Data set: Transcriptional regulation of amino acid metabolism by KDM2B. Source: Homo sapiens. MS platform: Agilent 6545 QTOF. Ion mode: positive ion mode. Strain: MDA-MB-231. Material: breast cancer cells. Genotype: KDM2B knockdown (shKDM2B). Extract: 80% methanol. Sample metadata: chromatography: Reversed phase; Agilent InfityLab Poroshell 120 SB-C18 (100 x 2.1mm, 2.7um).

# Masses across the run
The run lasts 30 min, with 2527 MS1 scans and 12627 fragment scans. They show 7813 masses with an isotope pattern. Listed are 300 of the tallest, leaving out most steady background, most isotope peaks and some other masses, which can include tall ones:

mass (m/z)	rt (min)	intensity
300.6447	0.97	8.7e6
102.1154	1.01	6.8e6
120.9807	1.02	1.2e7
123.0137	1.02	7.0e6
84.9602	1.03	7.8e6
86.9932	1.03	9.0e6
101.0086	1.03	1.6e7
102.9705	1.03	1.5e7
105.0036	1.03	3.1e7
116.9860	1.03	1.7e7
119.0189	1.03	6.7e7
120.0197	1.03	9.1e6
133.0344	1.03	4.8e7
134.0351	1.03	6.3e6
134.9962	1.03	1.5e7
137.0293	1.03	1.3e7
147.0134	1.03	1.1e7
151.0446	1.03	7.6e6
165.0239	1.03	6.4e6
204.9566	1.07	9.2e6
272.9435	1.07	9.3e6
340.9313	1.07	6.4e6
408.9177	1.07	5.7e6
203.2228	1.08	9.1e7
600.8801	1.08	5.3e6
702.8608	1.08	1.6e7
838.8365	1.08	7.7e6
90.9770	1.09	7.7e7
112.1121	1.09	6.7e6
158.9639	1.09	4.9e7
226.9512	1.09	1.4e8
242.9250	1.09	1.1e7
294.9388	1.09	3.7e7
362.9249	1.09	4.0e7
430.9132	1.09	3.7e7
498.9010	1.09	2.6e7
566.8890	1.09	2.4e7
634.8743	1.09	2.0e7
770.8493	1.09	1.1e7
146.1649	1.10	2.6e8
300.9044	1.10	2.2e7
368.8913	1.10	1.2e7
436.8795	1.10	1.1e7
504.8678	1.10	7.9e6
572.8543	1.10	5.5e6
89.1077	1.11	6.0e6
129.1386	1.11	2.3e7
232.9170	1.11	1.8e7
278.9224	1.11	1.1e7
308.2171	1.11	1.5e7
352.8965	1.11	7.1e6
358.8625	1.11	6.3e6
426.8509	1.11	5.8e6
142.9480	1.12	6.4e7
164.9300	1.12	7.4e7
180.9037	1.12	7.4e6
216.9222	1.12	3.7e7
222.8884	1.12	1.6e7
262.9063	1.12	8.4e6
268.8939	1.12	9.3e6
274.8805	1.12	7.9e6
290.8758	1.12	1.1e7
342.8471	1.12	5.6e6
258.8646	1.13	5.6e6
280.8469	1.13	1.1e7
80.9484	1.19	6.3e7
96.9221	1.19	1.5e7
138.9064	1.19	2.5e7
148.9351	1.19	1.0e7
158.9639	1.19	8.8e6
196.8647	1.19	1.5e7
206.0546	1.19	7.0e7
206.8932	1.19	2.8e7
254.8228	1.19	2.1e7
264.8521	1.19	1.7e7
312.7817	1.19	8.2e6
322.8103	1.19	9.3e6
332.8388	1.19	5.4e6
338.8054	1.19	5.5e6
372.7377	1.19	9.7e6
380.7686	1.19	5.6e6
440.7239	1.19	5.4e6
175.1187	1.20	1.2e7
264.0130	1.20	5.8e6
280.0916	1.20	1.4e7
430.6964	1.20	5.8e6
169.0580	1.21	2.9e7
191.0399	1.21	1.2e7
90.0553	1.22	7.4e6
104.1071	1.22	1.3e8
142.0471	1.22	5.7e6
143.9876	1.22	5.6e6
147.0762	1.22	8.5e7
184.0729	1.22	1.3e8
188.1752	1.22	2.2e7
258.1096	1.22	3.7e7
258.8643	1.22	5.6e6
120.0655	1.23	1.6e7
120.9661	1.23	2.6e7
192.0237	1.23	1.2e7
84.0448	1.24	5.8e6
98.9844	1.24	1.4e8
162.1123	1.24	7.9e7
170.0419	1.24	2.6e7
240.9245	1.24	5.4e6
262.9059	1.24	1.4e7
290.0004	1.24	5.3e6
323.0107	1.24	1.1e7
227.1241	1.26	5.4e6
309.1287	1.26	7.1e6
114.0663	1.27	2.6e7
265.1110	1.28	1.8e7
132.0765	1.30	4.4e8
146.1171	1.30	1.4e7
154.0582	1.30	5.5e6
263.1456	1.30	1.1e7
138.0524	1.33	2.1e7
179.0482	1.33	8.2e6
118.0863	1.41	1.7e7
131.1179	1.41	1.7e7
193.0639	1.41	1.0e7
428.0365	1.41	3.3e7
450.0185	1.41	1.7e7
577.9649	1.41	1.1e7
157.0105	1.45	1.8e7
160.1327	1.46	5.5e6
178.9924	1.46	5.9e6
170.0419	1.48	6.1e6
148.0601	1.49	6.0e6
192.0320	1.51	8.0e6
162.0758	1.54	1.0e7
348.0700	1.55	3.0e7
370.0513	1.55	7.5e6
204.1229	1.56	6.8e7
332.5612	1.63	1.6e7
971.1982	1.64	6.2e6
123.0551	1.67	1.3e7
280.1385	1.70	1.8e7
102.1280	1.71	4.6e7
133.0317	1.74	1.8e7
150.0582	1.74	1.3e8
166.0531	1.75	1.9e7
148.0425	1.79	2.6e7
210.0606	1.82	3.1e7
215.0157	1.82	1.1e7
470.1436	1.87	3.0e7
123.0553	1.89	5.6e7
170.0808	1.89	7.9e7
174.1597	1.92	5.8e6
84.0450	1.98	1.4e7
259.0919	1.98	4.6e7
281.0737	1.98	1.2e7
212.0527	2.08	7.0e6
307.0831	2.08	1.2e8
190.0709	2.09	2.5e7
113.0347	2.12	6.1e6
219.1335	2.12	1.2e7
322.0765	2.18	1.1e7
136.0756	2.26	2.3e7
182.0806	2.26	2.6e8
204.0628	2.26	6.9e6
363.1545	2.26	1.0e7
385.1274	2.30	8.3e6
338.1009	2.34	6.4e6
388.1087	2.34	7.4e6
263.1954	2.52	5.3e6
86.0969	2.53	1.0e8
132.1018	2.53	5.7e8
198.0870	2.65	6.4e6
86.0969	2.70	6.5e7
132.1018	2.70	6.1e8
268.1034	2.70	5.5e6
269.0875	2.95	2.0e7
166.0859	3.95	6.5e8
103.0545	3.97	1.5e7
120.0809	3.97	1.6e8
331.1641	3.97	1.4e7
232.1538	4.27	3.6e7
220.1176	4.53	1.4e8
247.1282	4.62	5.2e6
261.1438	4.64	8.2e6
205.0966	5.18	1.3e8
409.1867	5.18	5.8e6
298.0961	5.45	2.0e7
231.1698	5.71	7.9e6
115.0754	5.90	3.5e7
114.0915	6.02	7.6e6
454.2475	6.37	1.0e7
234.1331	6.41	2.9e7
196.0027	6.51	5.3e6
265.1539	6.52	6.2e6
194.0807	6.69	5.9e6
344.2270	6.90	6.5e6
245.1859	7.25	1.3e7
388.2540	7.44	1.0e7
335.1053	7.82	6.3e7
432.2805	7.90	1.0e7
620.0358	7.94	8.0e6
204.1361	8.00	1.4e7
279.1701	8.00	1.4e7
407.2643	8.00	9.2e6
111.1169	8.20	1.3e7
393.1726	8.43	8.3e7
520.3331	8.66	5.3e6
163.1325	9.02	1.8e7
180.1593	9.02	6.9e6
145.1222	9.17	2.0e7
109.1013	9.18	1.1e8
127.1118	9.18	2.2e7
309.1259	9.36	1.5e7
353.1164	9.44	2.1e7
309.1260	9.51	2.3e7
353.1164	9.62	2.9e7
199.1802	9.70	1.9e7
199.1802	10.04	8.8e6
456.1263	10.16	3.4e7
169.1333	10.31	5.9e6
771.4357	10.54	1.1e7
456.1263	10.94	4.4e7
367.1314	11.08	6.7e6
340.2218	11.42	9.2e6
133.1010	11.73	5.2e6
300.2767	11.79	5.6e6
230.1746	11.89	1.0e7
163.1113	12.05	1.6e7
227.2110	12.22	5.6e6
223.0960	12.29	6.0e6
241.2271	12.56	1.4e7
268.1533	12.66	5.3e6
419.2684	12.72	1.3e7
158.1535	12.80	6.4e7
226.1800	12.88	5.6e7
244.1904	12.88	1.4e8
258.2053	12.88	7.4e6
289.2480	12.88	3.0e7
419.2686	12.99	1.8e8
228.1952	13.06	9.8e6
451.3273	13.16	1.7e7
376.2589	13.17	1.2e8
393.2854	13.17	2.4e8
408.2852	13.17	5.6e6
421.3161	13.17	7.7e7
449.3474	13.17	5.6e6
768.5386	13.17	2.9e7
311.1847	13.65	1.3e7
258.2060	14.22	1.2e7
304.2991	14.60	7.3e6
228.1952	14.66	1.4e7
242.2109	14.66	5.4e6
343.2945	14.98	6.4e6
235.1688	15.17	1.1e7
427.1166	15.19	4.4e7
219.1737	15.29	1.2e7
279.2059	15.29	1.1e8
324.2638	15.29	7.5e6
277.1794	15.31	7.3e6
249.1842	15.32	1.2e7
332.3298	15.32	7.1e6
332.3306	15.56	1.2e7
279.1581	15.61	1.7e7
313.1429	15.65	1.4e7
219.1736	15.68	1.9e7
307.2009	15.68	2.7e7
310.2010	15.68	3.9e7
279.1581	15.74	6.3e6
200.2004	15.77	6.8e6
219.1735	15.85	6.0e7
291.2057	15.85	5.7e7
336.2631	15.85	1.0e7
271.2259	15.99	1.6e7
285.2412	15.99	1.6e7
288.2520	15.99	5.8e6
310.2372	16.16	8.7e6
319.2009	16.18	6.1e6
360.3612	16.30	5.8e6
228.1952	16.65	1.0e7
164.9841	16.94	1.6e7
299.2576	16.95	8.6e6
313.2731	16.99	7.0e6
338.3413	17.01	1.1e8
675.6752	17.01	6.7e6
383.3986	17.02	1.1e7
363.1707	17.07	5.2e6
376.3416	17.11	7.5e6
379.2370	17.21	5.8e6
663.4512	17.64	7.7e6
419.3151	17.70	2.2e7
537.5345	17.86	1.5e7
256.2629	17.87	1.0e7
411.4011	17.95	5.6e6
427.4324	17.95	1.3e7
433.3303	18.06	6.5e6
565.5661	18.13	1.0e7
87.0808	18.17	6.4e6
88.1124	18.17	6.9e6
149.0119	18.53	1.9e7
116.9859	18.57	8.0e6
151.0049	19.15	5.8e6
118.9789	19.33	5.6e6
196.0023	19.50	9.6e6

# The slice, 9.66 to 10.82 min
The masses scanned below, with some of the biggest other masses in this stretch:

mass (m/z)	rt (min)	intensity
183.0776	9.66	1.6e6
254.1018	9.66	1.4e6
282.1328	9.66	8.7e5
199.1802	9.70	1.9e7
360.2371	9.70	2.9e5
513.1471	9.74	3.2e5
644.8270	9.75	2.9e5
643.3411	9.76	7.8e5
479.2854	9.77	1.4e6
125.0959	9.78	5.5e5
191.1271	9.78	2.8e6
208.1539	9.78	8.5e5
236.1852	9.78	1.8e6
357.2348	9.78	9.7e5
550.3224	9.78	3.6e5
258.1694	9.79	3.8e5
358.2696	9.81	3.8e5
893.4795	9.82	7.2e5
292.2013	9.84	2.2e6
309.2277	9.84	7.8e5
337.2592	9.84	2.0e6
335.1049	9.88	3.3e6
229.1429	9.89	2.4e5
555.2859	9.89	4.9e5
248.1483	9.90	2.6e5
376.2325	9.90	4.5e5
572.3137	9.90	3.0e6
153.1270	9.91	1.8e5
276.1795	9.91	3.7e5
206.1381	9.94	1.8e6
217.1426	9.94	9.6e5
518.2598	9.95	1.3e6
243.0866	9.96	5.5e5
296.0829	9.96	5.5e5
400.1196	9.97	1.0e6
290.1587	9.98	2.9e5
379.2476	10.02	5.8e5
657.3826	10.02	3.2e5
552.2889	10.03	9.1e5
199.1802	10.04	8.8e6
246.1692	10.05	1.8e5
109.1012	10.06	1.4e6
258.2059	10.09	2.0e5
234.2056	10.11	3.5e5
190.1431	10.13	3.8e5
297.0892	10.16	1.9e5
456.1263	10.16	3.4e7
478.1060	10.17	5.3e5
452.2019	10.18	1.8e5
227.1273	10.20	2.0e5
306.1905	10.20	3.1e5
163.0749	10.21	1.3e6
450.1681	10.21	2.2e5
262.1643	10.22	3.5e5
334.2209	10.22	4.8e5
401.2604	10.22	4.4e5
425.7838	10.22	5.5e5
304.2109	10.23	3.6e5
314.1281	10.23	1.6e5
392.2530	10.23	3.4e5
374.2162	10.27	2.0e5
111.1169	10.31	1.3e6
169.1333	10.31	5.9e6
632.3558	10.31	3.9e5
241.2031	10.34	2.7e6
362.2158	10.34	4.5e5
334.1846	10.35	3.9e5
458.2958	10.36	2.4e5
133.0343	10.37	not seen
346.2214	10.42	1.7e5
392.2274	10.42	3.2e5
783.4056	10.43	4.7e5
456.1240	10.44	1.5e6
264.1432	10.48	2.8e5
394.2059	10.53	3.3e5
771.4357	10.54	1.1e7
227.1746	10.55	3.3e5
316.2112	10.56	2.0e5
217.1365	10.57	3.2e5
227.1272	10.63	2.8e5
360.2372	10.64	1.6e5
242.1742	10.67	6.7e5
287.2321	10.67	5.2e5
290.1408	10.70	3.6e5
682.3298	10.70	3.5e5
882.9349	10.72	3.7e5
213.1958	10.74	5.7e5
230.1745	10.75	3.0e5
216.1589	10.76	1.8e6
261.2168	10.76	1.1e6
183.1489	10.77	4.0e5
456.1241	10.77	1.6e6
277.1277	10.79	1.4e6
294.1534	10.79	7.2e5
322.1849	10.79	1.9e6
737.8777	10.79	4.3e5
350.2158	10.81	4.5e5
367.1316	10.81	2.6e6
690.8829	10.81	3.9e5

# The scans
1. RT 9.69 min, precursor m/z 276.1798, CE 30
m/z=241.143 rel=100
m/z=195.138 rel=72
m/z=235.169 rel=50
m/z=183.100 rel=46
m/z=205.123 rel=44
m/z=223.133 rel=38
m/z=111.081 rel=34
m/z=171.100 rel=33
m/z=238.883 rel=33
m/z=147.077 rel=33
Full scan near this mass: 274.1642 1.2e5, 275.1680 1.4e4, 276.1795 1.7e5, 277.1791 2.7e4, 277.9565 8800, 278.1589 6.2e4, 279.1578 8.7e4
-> Ion formula C13H26NO5+; adduct and structure open. This scan alone may not settle the call.

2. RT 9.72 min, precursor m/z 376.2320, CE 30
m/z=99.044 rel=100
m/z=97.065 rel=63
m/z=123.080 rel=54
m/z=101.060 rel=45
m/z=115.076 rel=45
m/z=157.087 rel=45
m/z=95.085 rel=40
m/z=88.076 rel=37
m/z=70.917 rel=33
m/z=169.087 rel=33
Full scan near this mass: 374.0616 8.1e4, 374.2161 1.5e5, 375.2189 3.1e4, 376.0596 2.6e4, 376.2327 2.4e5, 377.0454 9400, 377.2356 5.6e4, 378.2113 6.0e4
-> Ion formula C18H34NO7+; adduct and structure open.
Peaks: 169.087: C9H13O3+; 157.087: C8H13O3+; 123.080: C8H11O+; 115.076: C6H11O2+; 101.060: C5H9O2+; 99.044: C5H7O2+; 97.065: C6H9O+; 95.085: C7H11+

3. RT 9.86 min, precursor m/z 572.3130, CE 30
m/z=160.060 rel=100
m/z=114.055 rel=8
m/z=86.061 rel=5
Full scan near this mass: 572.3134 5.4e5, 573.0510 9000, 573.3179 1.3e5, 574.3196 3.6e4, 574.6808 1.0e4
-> Ion formula C22H46N5O12+; adduct and structure open. Class: Carboxylic acids and derivatives.
Chance of each structure for C22H42N4O12 [M+NH4]+: [N-]=[N+]=NCCOCCOCCOCCOCCOCCOCCOCCOCCNC(=O)COCC(=O)O 19%; none of these 81%
Peaks: 160.060: C6H10NO4+; 114.055: C5H8NO2+; 86.061: C4H8NO+

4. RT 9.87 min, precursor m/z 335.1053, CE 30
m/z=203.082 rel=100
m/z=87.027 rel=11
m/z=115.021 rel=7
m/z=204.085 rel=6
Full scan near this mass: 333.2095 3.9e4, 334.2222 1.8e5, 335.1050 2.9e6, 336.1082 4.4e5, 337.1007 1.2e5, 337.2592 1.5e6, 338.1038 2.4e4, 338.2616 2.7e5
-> C16H19N2O4S+; most likely C16H18N2O4S as [M+H]+. No structure assigned.
Chance of each structure for C16H18N2O4S [M+H]+: CC(C)(S)C(N=Cc1nc(Cc2ccccc2)oc1O)C(=O)O 34%; benzylpenillic acid, CC1(C)SC2C(C(=O)O)N=C(Cc3ccccc3)N2C1C(=O)O 12%; CC(C)(S)C(C(=O)O)n1cc(C(=O)O)nc1Cc1ccccc1 5%; Penicillin G, CC1(C)SC2C(NC(=O)Cc3ccccc3)C(=O)N2C1C(=O)O 4%; none of these 45%
Peaks: 203.082: C11H11N2O2+; 115.021: C5H7OS+; 87.027: C4H7S+

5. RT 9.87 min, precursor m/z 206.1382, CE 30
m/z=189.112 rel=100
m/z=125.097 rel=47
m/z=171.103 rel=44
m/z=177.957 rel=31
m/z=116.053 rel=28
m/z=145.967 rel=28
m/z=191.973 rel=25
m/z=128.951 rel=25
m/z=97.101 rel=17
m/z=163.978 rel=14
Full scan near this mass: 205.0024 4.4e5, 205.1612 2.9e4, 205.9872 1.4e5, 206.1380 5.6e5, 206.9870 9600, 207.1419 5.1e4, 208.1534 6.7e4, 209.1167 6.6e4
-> C9H20NO4+; most likely C9H16O4 as [M+NH4]+. No structure assigned.
Chance of each structure for C9H16O4 [M+NH4]+: Azelaic acid, O=C(O)CCCCCCCC(=O)O 15%; none of these 85%
Peaks: 189.112: C9H17O4+; 171.103: C9H15O3+; 125.097: C8H13O+; 97.101: C7H13+

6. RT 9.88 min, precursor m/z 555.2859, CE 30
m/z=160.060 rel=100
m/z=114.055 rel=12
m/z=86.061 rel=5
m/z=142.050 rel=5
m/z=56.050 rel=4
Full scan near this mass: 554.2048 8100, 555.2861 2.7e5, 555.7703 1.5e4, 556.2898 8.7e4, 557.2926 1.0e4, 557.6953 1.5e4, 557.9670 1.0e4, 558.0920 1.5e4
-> [M+H]+ of C22H42N4O12; best candidate, uncertain: [N-]=[N+]=NCCOCCOCCOCCOCCOCCOCCOCCOCCNC(=O)COCC(=O)O. Class: Carboxylic acids and derivatives.
Chance of each structure for C22H42N4O12 [M+H]+: [N-]=[N+]=NCCOCCOCCOCCOCCOCCOCCOCCOCCNC(=O)COCC(=O)O 64%; none of these 36%
Peaks: 160.060: C6H10NO4+; 142.050: C6H8NO3+; 114.055: C5H8NO2+; 86.061: C4H8NO+; 56.050: C3H6N+

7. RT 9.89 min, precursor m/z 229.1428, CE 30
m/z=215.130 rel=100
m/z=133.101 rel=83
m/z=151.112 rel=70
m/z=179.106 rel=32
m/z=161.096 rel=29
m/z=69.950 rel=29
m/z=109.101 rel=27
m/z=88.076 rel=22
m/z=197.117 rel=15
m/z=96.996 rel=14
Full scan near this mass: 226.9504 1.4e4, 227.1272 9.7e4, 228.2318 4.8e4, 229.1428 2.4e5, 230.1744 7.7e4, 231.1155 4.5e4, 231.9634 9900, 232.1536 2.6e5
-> C12H21O4+; most likely C12H20O4 as [M+H]+. No structure assigned.
Peaks: 215.130: C11H19O4+; 197.117: C11H17O3+; 161.096: C11H13O+; 151.112: C10H15O+; 133.101: C10H13+; 109.101: C8H13+

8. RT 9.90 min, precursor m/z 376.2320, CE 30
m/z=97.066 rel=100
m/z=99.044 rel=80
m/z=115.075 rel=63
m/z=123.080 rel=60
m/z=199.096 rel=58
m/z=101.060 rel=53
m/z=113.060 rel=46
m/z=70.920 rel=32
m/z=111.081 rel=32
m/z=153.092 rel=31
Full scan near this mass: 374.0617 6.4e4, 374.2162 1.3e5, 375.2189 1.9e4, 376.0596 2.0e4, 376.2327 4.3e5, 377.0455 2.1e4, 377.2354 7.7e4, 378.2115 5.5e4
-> Ion formula C18H34NO7+; adduct and structure open.
Peaks: 199.096: C10H15O4+; 153.092: C9H13O2+; 123.080: C8H11O+; 115.075: C6H11O2+; 113.060: C6H9O2+; 111.081: C7H11O+; 101.060: C5H9O2+; 99.044: C5H7O2+; 97.066: C6H9O+

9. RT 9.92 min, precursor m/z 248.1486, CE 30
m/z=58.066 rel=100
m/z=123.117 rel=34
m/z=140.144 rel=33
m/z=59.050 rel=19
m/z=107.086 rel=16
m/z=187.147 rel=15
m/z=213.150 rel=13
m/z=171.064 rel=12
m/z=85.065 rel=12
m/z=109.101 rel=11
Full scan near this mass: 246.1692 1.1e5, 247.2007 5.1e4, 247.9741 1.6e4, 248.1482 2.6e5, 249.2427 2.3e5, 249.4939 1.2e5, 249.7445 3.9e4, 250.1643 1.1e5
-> Tentative composition C11H22NO5+.
Peaks: 140.144: C9H18N+; 123.117: C9H15+; 109.101: C8H13+; 107.086: C8H11+; 85.065: C5H9O+; 59.050: C3H7O+; 58.066: C3H8N+

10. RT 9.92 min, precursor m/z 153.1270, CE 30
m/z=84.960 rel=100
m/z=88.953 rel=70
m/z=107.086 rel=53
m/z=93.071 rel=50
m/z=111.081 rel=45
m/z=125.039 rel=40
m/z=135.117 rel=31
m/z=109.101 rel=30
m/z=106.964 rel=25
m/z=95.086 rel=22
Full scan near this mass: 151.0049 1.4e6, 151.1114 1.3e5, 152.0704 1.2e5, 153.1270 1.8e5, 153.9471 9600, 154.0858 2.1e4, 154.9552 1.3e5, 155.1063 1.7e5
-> C10H17O+; most likely C10H16O as [M+H]+. No structure assigned.

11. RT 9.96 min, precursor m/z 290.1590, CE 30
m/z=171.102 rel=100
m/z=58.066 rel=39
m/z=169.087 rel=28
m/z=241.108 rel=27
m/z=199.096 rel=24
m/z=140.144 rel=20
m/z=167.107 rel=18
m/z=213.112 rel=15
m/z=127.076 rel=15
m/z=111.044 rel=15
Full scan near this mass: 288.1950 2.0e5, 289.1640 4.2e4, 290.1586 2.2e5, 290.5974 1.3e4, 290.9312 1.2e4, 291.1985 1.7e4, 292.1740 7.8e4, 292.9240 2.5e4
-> Ion formula C13H24NO6+; adduct and structure open.
Peaks: 241.108: C12H17O5+; 171.102: C9H15O3+; 169.087: C9H13O3+; 167.107: C10H15O2+; 127.076: C7H11O2+; 111.044: C6H7O2+

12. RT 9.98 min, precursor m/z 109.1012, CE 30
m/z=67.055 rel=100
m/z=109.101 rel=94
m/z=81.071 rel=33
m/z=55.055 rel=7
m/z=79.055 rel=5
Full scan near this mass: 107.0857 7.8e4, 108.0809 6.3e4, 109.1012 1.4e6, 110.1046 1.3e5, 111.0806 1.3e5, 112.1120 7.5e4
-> Ion formula C8H13+; adduct and structure open.
Peaks: 109.101: C8H13+ precursor; 81.071: C6H9+; 79.055: C6H7+; 67.055: C5H7+; 55.055: C4H7+

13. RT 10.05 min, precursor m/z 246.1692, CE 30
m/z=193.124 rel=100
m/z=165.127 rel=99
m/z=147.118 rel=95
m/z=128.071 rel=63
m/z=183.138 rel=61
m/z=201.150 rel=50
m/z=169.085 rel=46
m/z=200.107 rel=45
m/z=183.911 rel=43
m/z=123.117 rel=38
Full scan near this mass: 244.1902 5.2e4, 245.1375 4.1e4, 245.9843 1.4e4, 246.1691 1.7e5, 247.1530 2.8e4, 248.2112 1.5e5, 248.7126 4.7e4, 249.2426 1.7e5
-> Ion formula C12H24NO4+; adduct and structure open.
Peaks: 201.150: C11H21O3+; 193.124: C12H17O2+; 183.138: C11H19O2+; 165.127: C11H17O+; 147.118: C11H15+; 128.071: C6H10NO2+; 123.117: C9H15+

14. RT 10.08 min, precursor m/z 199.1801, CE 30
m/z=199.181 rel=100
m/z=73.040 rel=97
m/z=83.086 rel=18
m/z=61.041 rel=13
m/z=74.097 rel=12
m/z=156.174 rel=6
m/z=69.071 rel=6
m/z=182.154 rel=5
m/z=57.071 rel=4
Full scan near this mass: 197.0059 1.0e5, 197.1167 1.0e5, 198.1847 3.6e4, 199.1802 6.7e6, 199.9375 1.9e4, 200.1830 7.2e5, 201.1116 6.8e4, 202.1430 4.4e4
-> C11H23N2O+; most likely C11H22N2O as [M+H]+. No structure assigned.
Peaks: 199.181: C11H23N2O+ precursor; 182.154: C11H20NO+; 156.174: C10H22N+; 83.086: C6H11+; 74.097: C4H12N+; 73.040: C2H5N2O+; 69.071: C5H9+; 57.071: C4H9+

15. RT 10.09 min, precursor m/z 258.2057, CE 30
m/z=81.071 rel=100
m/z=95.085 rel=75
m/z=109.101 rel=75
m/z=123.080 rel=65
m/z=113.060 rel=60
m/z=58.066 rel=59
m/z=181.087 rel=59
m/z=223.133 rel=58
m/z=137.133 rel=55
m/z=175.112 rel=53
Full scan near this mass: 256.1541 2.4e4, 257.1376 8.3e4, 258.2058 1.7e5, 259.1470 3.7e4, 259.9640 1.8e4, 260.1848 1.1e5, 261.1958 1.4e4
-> Ion formula C14H28NO3+; adduct and structure open.
Peaks: 137.133: C10H17+; 123.080: C8H11O+; 113.060: C6H9O2+; 109.101: C8H13+; 95.085: C7H11+; 81.071: C6H9+

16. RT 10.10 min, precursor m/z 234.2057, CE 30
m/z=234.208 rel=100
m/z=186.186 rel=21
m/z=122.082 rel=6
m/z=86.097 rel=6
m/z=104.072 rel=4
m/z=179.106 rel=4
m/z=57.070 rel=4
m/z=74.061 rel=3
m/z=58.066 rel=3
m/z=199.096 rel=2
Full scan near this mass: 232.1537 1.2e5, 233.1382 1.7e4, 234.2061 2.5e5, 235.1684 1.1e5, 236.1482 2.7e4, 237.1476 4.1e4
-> Ion formula C12H28NO3+; adduct and structure open. Class: Organonitrogen compounds.
Chance of each structure for C12H28NO3 [M]+: CCCCCCCC[N+](CO)(CO)CCO (in silico) 6%; CCCCCCCC[N+](O)(CCO)CCO (in silico) 5%; none of these 89%
Peaks: 234.208: C12H28NO3+ precursor; 186.186: C11H24NO+; 122.082: C4H12NO3+; 104.072: C4H10NO2+; 86.097: C5H12N+; 74.061: C3H8NO+; 58.066: C3H8N+; 57.070: C4H9+

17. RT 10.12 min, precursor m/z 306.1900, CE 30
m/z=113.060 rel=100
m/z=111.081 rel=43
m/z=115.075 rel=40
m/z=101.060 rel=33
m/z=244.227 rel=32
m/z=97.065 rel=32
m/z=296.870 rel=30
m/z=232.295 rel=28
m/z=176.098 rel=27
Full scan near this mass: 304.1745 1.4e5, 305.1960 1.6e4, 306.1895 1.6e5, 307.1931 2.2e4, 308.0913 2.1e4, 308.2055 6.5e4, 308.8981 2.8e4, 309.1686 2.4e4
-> Ion formula C14H28NO6+; adduct and structure open.
Peaks: 115.075: C6H11O2+; 113.060: C6H9O2+; 111.081: C7H11O+; 101.060: C5H9O2+; 97.065: C6H9O+

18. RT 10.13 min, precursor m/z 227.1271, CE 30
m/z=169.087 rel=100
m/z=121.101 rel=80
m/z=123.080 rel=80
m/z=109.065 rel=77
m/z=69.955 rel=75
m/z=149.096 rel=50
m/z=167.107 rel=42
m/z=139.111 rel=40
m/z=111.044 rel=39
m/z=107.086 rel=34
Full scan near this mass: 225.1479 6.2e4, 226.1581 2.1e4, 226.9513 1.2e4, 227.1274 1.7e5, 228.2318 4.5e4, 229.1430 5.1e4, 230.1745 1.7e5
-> Ion formula C12H19O4+; adduct and structure open.
Peaks: 169.087: C9H13O3+; 167.107: C10H15O2+; 149.096: C10H13O+; 139.111: C9H15O+; 123.080: C8H11O+; 121.101: C9H13+; 111.044: C6H7O2+; 109.065: C7H9O+; 107.086: C8H11+

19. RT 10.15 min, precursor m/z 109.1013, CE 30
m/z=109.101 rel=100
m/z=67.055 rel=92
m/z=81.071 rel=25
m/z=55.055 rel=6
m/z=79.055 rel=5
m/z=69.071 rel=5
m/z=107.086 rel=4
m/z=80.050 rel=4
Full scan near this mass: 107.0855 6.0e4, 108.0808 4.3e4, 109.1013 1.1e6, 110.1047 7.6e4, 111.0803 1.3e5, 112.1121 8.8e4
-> Ion formula C8H13+; adduct and structure open. Possibly formed in the source.
Peaks: 109.101: C8H13+ precursor; 81.071: C6H9+; 79.055: C6H7+; 69.071: C5H9+; 67.055: C5H7+; 55.055: C4H7+

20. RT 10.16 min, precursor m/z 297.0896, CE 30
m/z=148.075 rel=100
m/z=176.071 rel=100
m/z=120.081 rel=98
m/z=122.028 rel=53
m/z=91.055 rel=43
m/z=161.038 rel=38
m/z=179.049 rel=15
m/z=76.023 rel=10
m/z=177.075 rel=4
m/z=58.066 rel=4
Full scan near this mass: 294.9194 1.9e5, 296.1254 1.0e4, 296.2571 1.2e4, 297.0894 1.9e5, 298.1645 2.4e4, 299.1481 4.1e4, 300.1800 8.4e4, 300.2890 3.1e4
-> C13H17N2O4S+; most likely C13H16N2O4S as [M+H]+. No structure assigned. Class: Carboxylic acids and derivatives.
Chance of each structure for C13H16N2O4S [M+H]+: O=C(Cc1ccccc1)NCC(=O)NC(CS)C(=O)O (in silico) 22%; none of these 78%
Peaks: 179.049: C5H11N2O3S+; 176.071: C10H10NO2+; 122.028: C3H8NO2S+; 120.081: C8H10N+; 91.055: C7H7+; 76.023: C2H6NS+; 58.066: C3H8N+

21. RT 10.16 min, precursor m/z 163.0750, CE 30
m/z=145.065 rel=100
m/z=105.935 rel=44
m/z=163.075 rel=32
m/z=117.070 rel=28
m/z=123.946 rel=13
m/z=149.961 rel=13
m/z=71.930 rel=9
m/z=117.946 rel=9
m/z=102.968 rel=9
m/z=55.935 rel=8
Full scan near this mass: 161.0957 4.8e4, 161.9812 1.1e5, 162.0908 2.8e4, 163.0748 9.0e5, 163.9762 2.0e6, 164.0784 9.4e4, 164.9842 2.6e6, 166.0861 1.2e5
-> C10H11O2+; most likely C10H10O2 as [M+H]+. No structure assigned.
Peaks: 163.075: C10H11O2+ precursor; 145.065: C10H9O+; 117.070: C9H9+

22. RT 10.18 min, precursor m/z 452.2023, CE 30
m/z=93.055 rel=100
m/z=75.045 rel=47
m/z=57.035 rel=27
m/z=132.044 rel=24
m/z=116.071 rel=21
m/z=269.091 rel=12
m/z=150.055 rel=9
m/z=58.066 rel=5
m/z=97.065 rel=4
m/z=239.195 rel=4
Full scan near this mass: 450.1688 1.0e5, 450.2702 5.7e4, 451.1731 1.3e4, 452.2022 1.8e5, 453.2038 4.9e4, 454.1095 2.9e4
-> C21H30N3O8+; most likely C21H26N2O8 as [M+NH4]+. No structure assigned. Class: Benzene and substituted derivatives.
Chance of each structure for C21H26N2O8 [M+NH4]+: O=C(Nc1ccc(Cc2ccc(NC(=O)OCC(O)CO)cc2)cc1)OCC(O)CO (in silico) 21%; O=C(Nc1ccc(Cc2ccc(NC(=O)OC(CO)CO)cc2)cc1)OC(CO)CO 6%; none of these 73%
Peaks: 269.091: C12H15NO6+•; 150.055: C8H8NO2+; 132.044: C8H6NO+; 116.071: C5H10NO2+; 97.065: C6H9O+; 93.055: C3H9O3+; 75.045: C3H7O2+; 58.066: C3H8N+; 57.035: C3H5O+

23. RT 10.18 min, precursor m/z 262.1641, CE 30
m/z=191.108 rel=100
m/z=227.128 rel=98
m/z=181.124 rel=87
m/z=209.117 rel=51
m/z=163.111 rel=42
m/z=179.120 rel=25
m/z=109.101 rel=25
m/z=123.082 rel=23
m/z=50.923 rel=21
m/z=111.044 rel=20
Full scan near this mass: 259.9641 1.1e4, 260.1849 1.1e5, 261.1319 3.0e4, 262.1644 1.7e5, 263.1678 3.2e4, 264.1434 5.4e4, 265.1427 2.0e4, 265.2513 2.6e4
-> C12H24NO5+; most likely C12H20O5 as [M+NH4]+. No structure assigned.
Peaks: 227.128: C12H19O4+; 209.117: C12H17O3+; 191.108: C12H15O2+; 181.124: C11H17O2+; 123.082: C8H11O+; 111.044: C6H7O2+; 109.101: C8H13+

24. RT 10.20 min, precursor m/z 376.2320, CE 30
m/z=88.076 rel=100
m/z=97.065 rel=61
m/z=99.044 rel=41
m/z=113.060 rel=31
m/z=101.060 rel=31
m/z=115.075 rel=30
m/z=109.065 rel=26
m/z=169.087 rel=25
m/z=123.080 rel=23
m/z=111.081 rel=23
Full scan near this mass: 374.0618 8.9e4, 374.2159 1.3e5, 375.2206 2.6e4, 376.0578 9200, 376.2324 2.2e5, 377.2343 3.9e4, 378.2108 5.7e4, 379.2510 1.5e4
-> Ion formula C18H34NO7+; adduct and structure open.
Peaks: 169.087: C9H13O3+; 123.080: C8H11O+; 115.075: C6H11O2+; 113.060: C6H9O2+; 111.081: C7H11O+; 109.065: C7H9O+; 101.060: C5H9O2+; 99.044: C5H7O2+; 97.065: C6H9O+

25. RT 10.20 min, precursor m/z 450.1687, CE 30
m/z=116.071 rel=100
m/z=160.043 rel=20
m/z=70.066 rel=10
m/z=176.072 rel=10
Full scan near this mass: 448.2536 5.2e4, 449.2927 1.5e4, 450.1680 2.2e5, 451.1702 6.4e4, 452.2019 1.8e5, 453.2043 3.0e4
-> Ion formula C21H28N3O6S+; adduct and structure open. Class: Carboxylic acids and derivatives.
Peaks: 176.072: C10H10NO2+; 160.043: C6H10NO2S+; 116.071: C5H10NO2+; 70.066: C4H8N+

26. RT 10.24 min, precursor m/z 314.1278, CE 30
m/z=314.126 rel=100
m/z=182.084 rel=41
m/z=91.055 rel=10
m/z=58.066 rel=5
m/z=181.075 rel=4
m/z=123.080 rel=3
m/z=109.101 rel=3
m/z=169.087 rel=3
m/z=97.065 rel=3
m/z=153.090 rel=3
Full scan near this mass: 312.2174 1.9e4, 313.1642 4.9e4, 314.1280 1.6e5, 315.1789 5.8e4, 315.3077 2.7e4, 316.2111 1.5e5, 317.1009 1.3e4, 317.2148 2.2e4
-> By mass alone: 169.087 C9H13O3+, 109.101 C8H13+, 97.065 C6H9O+, 91.055 C7H7+, 58.066 C3H8N+.

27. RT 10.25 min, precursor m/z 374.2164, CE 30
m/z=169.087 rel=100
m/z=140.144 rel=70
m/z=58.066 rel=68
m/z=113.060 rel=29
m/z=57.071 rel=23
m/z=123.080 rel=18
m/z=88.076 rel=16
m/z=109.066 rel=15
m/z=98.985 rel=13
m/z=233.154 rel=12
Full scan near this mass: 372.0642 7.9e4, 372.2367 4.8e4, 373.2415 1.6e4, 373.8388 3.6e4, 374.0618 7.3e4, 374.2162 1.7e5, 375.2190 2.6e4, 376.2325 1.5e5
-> Ion formula C18H32NO7+; adduct and structure open.
Peaks: 233.154: C15H21O2+; 169.087: C9H13O3+; 123.080: C8H11O+; 113.060: C6H9O2+; 109.066: C7H9O+; 57.071: C4H9+

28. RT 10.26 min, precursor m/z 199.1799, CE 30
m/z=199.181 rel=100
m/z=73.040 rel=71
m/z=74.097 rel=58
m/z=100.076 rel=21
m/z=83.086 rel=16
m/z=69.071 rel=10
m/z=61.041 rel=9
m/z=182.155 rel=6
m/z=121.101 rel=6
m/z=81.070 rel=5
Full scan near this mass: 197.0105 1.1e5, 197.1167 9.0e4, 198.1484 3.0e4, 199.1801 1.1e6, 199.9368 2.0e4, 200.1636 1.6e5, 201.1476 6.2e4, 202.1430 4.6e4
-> C11H23N2O+; most likely C11H22N2O as [M+H]+. No structure assigned.
Chance of each structure for C11H22N2O [M+H]+: 3-cyclohexyl-1,1-diethylurea, CCN(CC)C(=O)NC1CCCCC1 10%; none of these 90%
Peaks: 199.181: C11H23N2O+ precursor; 182.155: C11H20NO+; 121.101: C9H13+; 100.076: C5H10NO+; 83.086: C6H11+; 81.070: C6H9+; 74.097: C4H12N+; 73.040: C2H5N2O+; 69.071: C5H9+

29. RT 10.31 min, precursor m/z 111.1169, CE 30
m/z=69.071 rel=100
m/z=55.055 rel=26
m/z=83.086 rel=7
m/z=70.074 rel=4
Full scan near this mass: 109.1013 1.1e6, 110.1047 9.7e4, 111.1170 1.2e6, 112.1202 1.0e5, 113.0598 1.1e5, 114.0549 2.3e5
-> Ion formula C8H15+; adduct and structure open.
Peaks: 83.086: C6H11+; 69.071: C5H9+; 55.055: C4H7+

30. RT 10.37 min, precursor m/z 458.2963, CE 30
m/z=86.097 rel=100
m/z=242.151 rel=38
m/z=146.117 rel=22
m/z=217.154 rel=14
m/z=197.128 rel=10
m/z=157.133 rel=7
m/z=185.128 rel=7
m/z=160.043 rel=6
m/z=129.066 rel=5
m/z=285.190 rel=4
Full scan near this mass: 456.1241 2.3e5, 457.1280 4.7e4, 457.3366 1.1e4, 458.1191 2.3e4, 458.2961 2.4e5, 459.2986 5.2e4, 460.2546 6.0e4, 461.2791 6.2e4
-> Candidate ion formulas, none certain: C21H40N5O6+ 0.13. By mass alone: 129.066 C5H9N2O2+, 86.097 C5H12N+.

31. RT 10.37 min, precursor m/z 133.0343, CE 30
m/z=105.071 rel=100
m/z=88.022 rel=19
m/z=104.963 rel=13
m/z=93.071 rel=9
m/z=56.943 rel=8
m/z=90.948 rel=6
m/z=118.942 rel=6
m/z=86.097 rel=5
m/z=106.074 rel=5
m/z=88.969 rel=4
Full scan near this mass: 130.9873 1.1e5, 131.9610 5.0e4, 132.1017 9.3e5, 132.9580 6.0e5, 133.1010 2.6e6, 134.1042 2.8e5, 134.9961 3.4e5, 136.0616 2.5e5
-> No annotation.

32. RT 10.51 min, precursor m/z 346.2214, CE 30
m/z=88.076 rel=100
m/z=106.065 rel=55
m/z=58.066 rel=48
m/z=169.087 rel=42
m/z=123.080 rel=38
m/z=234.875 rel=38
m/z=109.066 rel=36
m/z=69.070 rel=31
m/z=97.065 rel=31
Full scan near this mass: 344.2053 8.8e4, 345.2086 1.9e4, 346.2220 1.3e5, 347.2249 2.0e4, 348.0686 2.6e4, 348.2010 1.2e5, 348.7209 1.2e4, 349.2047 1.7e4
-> Tentative composition C17H32NO6+.
Peaks: 169.087: C9H13O3+; 123.080: C8H11O+; 109.066: C7H9O+; 106.065: C7H8N+; 97.065: C6H9O+; 88.076: C4H10NO+; 69.070: C5H9+; 58.066: C3H8N+

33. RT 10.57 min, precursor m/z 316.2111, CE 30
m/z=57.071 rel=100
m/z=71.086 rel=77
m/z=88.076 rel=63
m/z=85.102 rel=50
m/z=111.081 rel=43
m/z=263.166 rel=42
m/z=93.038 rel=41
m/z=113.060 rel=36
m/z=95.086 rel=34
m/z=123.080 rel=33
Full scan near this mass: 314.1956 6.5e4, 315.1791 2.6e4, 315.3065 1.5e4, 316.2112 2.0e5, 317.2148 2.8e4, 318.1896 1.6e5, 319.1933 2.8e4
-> Ion formula C16H30NO5+; adduct and structure open.
Chance of each structure for C16H29NO5 [M+H]+: Asp-C12:0, CCCCCCCCCCCC(=O)NC(CC(=O)O)C(=O)O 11%; 2-[carboxymethyl(dodecanoyl)amino]acetic acid, CCCCCCCCCCCC(=O)N(CC(=O)O)CC(=O)O 5%; none of these 84%
Peaks: 123.080: C8H11O+; 113.060: C6H9O2+; 111.081: C7H11O+; 95.086: C7H11+; 88.076: C4H10NO+; 85.102: C6H13+; 71.086: C5H11+; 57.071: C4H9+

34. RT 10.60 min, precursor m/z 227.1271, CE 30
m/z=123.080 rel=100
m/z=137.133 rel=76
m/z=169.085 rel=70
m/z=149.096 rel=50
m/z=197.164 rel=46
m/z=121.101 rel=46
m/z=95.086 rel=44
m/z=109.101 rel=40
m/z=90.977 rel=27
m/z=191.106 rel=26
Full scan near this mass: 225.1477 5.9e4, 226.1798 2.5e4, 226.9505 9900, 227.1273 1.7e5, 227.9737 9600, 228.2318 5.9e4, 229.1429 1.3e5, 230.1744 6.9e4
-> C12H19O4+; most likely C12H18O4 as [M+H]+. No structure assigned.
Peaks: 149.096: C10H13O+; 137.133: C10H17+; 123.080: C8H11O+; 121.101: C9H13+; 109.101: C8H13+; 95.086: C7H11+

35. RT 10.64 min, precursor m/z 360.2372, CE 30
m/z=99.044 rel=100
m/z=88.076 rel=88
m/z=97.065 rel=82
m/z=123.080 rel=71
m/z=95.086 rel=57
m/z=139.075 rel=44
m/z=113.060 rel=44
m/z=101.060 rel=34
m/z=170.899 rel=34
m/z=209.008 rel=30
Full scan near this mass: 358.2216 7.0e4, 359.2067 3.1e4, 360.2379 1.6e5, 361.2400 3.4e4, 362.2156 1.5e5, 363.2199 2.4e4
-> Tentative composition C18H34NO6+.
Peaks: 139.075: C8H11O2+; 123.080: C8H11O+; 113.060: C6H9O2+; 101.060: C5H9O2+; 99.044: C5H7O2+; 97.065: C6H9O+; 95.086: C7H11+

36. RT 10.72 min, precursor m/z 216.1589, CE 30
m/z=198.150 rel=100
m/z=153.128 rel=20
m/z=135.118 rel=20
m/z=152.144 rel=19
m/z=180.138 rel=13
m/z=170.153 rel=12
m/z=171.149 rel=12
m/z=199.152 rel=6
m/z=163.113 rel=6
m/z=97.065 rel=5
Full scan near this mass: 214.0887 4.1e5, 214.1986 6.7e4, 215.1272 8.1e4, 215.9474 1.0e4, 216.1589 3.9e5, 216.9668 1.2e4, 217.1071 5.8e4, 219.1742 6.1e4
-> C11H22NO3+; most likely C11H21NO3 as [M+H]+. No structure assigned.
Chance of each structure for C11H21NO3 [M+H]+: 11-amino-11-oxoundecanoic acid, NC(=O)CCCCCCCCCC(=O)O (in silico) 19%; 11-amino-2-oxoundecanoic acid, NCCCCCCCCCC(=O)C(=O)O 3%; none of these 78%
Peaks: 198.150: C11H20NO2+; 163.113: C11H15O+; 153.128: C10H17O+; 152.144: C10H18N+; 135.118: C10H15+; 97.065: C6H9O+

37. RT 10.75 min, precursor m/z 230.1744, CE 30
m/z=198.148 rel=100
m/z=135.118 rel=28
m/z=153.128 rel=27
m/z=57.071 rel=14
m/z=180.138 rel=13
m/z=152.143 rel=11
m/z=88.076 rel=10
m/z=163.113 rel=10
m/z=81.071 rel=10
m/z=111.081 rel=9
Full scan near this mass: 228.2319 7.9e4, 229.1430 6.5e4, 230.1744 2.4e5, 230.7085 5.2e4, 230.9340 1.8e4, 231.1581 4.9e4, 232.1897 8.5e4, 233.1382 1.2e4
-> C12H24NO3+; most likely C12H23NO3 as [M+H]+. No structure assigned.

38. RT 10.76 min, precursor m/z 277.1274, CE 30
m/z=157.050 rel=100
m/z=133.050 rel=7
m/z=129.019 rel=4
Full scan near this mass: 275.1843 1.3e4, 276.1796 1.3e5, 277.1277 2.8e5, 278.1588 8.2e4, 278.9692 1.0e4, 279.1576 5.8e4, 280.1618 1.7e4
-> Neutral formula C12H20O7 ([M+H]+); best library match Triethyl citrate, SMILES CCOC(=O)CC(O)(CC(=O)OCC)C(=O)OCC. Stereochemistry is not determined. Belongs to Organic acids and derivatives / Carboxylic acids and derivatives.
Peaks: 157.050: C7H9O4+; 133.050: C5H9O4+; 129.019: C5H5O4+

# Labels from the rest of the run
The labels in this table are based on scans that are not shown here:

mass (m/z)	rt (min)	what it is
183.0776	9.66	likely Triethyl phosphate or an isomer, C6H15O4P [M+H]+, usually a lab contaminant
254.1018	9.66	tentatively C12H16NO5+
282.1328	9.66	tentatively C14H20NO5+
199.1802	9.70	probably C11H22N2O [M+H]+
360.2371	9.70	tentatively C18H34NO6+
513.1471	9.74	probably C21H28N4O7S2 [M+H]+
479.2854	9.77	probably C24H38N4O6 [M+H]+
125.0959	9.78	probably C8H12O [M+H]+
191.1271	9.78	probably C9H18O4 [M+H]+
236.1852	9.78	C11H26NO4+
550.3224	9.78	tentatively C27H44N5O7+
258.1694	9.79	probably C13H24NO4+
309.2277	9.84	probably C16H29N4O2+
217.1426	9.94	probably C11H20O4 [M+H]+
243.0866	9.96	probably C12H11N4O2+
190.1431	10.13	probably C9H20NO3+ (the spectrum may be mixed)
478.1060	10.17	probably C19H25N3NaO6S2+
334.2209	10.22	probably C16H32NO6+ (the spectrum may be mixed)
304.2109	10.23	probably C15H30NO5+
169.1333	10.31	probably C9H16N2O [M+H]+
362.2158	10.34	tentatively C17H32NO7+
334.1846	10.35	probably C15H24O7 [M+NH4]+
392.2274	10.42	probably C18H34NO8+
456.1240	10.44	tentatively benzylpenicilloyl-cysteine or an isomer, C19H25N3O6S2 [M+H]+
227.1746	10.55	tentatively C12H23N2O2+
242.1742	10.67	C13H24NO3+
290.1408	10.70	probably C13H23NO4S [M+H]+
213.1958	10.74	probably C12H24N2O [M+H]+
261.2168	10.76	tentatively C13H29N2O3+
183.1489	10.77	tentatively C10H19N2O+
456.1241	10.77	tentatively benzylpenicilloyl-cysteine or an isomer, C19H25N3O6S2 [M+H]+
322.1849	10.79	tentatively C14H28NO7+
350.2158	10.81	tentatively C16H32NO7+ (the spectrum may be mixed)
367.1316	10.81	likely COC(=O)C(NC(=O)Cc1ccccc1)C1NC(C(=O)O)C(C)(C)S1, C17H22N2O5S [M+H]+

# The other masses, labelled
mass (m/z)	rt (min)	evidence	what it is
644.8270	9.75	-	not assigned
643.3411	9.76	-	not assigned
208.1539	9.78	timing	probably [M+NH4]+ of the molecule that gives 191.1271 (C9H18O4)
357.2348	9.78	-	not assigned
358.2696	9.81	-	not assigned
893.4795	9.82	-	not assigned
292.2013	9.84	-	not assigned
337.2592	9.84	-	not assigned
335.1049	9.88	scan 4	probably C16H18N2O4S [M+H]+
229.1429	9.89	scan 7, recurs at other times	probably C12H20O4 [M+H]+ (perhaps background, or a peak's tail)
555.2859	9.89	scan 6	tentatively [N-]=[N+]=NCCOCCOCCOCCOCCOCCOCCOCCOCCNC(=O)COCC(=O)O, C22H42N4O12 [M+H]+, usually a lab contaminant
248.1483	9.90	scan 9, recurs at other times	tentatively C11H22NO5+ (perhaps background, or a peak's tail)
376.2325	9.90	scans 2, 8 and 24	C18H34NO7+
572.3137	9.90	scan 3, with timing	probably [M+NH4]+ of the molecule that gives 555.2859 (C22H42N4O12), usually a lab contaminant
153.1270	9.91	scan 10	probably C10H16O [M+H]+
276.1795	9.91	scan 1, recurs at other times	probably C13H26NO5+ (perhaps background, or a peak's tail)
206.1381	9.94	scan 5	probably C9H16O4 [M+NH4]+
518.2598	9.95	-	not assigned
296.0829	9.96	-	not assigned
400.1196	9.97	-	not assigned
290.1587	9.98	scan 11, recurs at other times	C13H24NO6+ (perhaps background, or a peak's tail)
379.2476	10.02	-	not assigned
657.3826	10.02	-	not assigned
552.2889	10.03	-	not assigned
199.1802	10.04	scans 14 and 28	probably C11H22N2O [M+H]+
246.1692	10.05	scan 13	C12H24NO4+
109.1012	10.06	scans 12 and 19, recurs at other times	C8H13+ (perhaps background, or a peak's tail)
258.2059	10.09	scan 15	C14H28NO3+
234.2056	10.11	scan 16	C12H28NO3+
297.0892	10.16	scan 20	probably C13H16N2O4S [M+H]+
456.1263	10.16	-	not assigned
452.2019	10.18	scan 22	probably C21H26N2O8 [M+NH4]+
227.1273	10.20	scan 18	C12H19O4+
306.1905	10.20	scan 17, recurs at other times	C14H28NO6+ (perhaps background, or a peak's tail)
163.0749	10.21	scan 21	probably C10H10O2 [M+H]+
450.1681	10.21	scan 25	C21H28N3O6S+
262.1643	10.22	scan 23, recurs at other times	probably C12H20O5 [M+NH4]+ (perhaps background, or a peak's tail)
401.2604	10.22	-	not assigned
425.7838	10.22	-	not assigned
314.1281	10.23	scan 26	not assigned
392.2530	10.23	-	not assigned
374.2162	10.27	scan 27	C18H32NO7+
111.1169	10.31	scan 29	C8H15+
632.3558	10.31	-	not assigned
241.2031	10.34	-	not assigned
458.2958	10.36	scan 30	not assigned
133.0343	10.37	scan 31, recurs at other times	not assigned (perhaps background, or a peak's tail)
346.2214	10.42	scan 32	tentatively C17H32NO6+
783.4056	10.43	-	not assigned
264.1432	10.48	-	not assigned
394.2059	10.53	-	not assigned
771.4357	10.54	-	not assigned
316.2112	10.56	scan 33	C16H30NO5+
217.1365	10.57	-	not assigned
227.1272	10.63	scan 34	probably C12H18O4 [M+H]+
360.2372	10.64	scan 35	tentatively C18H34NO6+
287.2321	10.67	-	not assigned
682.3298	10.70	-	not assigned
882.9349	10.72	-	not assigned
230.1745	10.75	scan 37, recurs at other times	probably C12H23NO3 [M+H]+ (perhaps background, or a peak's tail)
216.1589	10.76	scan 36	probably C11H21NO3 [M+H]+
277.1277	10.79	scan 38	putatively Triethyl citrate, C12H20O7 [M+H]+, usually a lab contaminant
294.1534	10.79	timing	probably [M+NH4]+ of the molecule that gives 277.1277 (putatively Triethyl citrate), usually a lab contaminant
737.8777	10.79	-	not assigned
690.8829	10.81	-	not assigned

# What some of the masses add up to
- At 9.78 min, 2 masses probably come from one molecule, C9H18O4: 191.1271 [M+H]+ and 208.1539 [M+NH4]+.
- At 9.89 min, 2 masses probably come from one molecule, tentatively [N-]=[N+]=NCCOCCOCCOCCOCCOCCOCCOCCOCCNC(=O)COCC(=O)O (C22H42N4O12), usually a lab contaminant: 555.2859 [M+H]+ and 572.3137 [M+NH4]+.
- At 10.79 min, 2 masses probably come from one molecule, putatively Triethyl citrate (C12H20O7), usually a lab contaminant: 277.1277 [M+H]+ and 294.1534 [M+NH4]+.